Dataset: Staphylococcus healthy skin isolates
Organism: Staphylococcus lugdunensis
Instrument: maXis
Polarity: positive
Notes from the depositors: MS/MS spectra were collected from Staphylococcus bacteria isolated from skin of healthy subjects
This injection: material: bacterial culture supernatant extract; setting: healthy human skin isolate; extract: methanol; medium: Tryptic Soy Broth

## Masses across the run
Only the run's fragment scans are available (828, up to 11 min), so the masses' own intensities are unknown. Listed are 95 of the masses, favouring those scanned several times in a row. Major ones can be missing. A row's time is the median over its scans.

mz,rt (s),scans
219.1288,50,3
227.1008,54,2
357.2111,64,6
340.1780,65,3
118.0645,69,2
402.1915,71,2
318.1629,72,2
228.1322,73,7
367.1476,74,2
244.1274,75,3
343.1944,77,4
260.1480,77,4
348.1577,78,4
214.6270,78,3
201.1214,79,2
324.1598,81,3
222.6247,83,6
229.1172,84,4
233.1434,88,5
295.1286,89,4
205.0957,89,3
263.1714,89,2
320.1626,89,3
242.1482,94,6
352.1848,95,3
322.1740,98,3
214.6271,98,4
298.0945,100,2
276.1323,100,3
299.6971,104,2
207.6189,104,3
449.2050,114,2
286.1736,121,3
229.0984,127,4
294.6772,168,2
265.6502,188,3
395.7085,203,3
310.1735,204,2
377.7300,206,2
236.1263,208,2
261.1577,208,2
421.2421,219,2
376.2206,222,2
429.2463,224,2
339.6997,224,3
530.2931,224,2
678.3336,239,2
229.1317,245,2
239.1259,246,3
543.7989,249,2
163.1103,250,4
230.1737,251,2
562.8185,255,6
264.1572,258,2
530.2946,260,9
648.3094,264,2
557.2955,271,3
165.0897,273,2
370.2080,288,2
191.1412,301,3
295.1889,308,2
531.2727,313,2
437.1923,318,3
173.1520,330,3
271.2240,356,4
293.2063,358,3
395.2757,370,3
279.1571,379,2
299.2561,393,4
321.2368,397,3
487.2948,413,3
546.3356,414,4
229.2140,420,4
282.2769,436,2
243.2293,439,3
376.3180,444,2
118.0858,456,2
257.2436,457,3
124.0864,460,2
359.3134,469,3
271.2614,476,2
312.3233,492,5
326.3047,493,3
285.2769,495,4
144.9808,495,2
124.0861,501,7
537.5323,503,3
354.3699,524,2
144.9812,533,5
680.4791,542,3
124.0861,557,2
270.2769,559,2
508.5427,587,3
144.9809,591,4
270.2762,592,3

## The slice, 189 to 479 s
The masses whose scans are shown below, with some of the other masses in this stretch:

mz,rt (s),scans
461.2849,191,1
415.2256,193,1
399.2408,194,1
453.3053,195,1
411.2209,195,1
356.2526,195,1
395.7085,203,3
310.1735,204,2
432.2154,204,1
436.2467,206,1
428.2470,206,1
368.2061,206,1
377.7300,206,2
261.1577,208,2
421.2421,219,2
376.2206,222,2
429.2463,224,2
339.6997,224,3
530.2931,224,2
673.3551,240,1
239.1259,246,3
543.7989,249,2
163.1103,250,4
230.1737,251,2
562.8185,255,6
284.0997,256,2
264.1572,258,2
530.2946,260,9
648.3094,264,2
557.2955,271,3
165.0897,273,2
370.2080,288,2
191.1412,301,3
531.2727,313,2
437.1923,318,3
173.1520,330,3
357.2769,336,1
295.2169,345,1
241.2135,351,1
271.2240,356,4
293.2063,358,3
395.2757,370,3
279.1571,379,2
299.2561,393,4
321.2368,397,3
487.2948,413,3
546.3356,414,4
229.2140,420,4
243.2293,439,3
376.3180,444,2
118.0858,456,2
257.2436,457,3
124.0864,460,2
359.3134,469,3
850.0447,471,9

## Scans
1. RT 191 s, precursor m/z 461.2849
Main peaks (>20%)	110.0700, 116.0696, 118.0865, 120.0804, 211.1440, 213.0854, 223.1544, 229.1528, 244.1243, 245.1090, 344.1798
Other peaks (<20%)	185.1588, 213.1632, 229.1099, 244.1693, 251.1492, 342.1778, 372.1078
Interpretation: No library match. No formula scored well. By mass alone: 118.0865 C5H12NO2+, 116.0696 C5H10NO2+.

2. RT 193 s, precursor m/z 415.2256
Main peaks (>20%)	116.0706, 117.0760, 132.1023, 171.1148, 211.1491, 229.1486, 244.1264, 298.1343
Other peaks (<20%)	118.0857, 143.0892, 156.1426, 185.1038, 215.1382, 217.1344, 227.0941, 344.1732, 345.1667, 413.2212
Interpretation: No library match. Tentative formulas, best first: C20H35N2O5S+ 0.10. By mass alone: 118.0857 C5H12NO2+, 116.0706 C5H10NO2+.

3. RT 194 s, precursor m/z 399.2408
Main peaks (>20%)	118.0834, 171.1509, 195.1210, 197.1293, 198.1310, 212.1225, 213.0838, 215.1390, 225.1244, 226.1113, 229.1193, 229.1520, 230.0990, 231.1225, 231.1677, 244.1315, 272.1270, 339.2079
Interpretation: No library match. No formula scored well. By mass alone: 171.1509 C9H19N2O+.

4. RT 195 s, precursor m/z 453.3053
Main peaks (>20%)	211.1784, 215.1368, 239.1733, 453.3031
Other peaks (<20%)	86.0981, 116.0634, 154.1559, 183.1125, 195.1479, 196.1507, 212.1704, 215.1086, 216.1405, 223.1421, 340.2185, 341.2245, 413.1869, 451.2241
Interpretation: Tentative composition C23H41N4O5+. (p = 0.79).
Assigned peaks: 86.0981: C5H12N+; 183.1125: C9H15N2O2+; 195.1479: C11H19N2O+; 211.1784: C12H23N2O+; 215.1086: C14H15O2+; 215.1368: C10H19N2O3+; 340.2185: C17H30N3O4+ (C6H11NO lost); 453.3031: precursor

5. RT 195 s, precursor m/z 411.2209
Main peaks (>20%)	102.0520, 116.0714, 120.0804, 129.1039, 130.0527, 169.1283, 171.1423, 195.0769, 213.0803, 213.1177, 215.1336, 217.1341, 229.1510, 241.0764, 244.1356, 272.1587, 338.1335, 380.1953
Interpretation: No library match. No formula scored well. By mass alone: 129.1039 C6H13N2O+, 116.0714 C5H10NO2+.

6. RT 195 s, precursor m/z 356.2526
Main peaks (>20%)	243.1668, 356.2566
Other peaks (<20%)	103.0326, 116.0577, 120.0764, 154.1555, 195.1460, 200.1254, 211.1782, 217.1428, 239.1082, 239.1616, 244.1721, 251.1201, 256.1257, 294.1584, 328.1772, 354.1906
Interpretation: Composition C18H34N3O4+; not identified further. A better scan would help confirm this. Much of the strong signal is not assigned to this ion.

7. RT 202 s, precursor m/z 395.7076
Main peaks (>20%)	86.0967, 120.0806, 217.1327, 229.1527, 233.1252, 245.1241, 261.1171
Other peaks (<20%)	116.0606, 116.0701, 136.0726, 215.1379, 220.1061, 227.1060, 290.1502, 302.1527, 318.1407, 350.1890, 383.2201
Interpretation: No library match. No formula scored well. By mass alone: 116.0701 C5H10NO2+, 86.0967 C5H12N+. Commonly read as 86.0967 (leucine or isoleucine immonium), though other structures fit.

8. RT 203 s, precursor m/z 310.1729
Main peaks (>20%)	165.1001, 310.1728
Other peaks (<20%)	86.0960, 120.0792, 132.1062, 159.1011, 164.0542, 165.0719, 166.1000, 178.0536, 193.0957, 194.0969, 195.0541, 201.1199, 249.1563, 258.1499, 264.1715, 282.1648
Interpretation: Likely formula C15H23N3O4 ([M+H]+, ion C15H24N3O4+). A better scan would help confirm this. (p = 0.80).
Assigned peaks: 86.0960: C5H12N+; 120.0792: C8H10N+ (C7H14N2O4 lost); 159.1011: C8H15O3+ (C7H9N3O lost); 193.0957: C10H13N2O2+ (C5H11NO2 lost); 264.1715: C14H22N3O2+ (CH2O2 lost); 310.1728: precursor

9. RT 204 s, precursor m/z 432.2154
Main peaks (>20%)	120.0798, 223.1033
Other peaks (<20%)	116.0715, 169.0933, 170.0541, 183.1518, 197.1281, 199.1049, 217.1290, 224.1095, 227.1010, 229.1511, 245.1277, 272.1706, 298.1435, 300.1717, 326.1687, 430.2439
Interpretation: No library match. Tentative formulas, best first: C19H34N3O6S+ 0.10. By mass alone: 116.0715 C5H10NO2+.

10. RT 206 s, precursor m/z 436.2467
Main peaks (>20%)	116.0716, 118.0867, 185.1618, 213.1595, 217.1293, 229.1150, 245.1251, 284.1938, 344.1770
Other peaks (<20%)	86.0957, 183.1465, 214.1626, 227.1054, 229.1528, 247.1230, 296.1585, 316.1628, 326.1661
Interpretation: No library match. No formula scored well. By mass alone: 118.0867 C5H12NO2+, 116.0716 C5H10NO2+, 86.0957 C5H12N+. Commonly read as 86.0957 (leucine or isoleucine immonium), though other structures fit.

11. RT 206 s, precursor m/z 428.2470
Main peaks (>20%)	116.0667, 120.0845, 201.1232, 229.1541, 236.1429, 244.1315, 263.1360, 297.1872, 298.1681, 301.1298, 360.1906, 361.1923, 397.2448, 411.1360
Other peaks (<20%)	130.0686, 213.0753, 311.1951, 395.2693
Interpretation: Tentative composition C19H34N5O6+. The call may need more than this one scan. (p = 0.66).
Assigned peaks: 201.1232: C9H17N2O3+; 229.1541: C11H21N2O3+ (C8H13N3O3 lost); 236.1429: C17H18N+; 244.1315: C10H18N3O4+ (C9H16N2O2 lost)

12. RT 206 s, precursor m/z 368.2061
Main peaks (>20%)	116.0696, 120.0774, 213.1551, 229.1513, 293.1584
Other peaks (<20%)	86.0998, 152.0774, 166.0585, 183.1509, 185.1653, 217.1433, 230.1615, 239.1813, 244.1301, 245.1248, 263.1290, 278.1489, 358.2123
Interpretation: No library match. No formula scored well. By mass alone: 116.0696 C5H10NO2+.

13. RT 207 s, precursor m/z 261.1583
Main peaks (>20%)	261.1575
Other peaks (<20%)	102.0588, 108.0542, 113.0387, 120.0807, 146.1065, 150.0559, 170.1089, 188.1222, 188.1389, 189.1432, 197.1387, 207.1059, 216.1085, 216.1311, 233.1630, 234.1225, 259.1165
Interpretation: Tentative composition C15H21N2O2+. A better scan would help confirm this. (p = 0.70).
Assigned peaks: 113.0387: C9H5+ (C6H16N2O2 lost); 120.0807: C8H10N+ (C7H11NO2 lost); 150.0559: C8H8NO2+ (C7H13N lost); 233.1630: C14H21N2O+ (CO lost); 261.1575: precursor

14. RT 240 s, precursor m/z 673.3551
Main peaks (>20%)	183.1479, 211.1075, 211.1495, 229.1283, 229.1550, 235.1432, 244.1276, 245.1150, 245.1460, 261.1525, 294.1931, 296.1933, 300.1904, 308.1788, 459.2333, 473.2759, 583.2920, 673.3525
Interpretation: Likely formula C31H50N6O9 ([M+Na]+, ion C31H50N6NaO9+). Another ion of the same compound would help confirm this. (p = 0.71)

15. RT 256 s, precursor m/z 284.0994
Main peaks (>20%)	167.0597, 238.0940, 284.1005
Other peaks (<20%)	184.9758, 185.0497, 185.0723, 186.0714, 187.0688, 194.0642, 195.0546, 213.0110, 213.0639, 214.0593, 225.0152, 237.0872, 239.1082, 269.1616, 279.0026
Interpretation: Likely formula C15H13N3O3 ([M+H]+, ion C15H14N3O3+). A better scan would help confirm this. (p = 0.81).
Assigned peaks: 167.0597: C11H7N2+ (C4H7NO3 lost); 185.0723: C11H9N2O+ (C4H5NO2 lost); 195.0546: C12H7N2O+ (C3H7NO2 lost); 213.0639: C12H9N2O2+ (C3H5NO lost); 214.0593: C11H8N3O2+ (C4H6O lost); 284.1005: precursor
Structure candidates for C15H13N3O3 [M+H]+, most likely first: 21% 2-(9H-pyrido[3,4-b]indole-3-carbonylamino)propanoic acid, CC(NC(=O)c1cc2c(cn1)[nH]c1ccccc12)C(=O)O; 3% CC(NC(=O)c1nccc2c1[nH]c1ccccc12)C(=O)O (in silico); 76% none of these

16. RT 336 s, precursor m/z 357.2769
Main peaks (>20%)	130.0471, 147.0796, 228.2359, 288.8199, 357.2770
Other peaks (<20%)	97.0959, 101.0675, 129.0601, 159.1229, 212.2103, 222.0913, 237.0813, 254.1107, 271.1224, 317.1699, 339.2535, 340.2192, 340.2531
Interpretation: Tentative composition C19H37N2O4+.

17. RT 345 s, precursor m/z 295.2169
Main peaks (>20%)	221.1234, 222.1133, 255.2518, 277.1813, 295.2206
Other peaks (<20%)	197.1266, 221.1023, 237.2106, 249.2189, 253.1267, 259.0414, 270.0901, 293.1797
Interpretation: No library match. Tentative formulas, best first: C20H27N2+ 0.23.

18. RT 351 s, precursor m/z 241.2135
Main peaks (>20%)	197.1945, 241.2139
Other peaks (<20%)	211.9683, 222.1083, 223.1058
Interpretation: Tentative composition C15H29O2+. A better scan would help confirm this.

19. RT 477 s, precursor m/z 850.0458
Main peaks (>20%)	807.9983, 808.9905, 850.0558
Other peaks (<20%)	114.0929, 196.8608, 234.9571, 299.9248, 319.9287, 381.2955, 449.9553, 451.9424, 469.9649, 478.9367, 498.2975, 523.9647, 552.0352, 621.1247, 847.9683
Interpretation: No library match. No formula scored well. Neutral losses: C3H6 to 807.9983. By mass alone: 114.0929 C6H12NO+.

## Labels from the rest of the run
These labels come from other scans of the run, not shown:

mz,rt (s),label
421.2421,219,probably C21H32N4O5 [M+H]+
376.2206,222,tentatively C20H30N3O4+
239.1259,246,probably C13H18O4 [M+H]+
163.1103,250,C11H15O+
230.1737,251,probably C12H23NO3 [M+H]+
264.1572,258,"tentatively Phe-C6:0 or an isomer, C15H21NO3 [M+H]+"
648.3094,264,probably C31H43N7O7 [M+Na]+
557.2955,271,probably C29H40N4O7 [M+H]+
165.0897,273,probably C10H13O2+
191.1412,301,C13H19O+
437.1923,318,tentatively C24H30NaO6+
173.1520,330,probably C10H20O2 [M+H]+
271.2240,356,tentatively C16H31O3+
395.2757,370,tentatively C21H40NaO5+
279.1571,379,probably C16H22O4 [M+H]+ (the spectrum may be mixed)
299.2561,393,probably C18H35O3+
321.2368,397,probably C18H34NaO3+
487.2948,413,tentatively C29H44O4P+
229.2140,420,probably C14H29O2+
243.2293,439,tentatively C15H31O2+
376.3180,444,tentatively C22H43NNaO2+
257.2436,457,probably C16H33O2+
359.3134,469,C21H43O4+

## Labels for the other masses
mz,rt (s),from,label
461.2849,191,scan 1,unknown
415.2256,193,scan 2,unknown
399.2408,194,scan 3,unknown
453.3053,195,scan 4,tentatively C23H41N4O5+
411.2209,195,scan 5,unknown
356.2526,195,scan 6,probably C18H34N3O4+ (the spectrum may be mixed)
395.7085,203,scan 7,unknown
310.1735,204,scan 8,probably C15H23N3O4 [M+H]+
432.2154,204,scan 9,unknown
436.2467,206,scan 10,unknown
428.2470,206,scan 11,tentatively C19H34N5O6+
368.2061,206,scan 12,unknown
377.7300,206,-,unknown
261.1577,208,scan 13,tentatively C15H21N2O2+
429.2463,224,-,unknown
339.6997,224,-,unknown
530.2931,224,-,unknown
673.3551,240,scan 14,probably C31H50N6O9 [M+Na]+
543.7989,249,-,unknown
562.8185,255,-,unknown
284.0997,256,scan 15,probably C15H13N3O3 [M+H]+
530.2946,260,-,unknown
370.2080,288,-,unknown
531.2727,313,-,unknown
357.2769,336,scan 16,tentatively C19H37N2O4+
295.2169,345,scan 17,unknown
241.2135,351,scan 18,tentatively C15H29O2+
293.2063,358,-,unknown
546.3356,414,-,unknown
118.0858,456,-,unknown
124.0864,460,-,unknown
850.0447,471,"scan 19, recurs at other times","unknown (perhaps background, or a peak's tail)"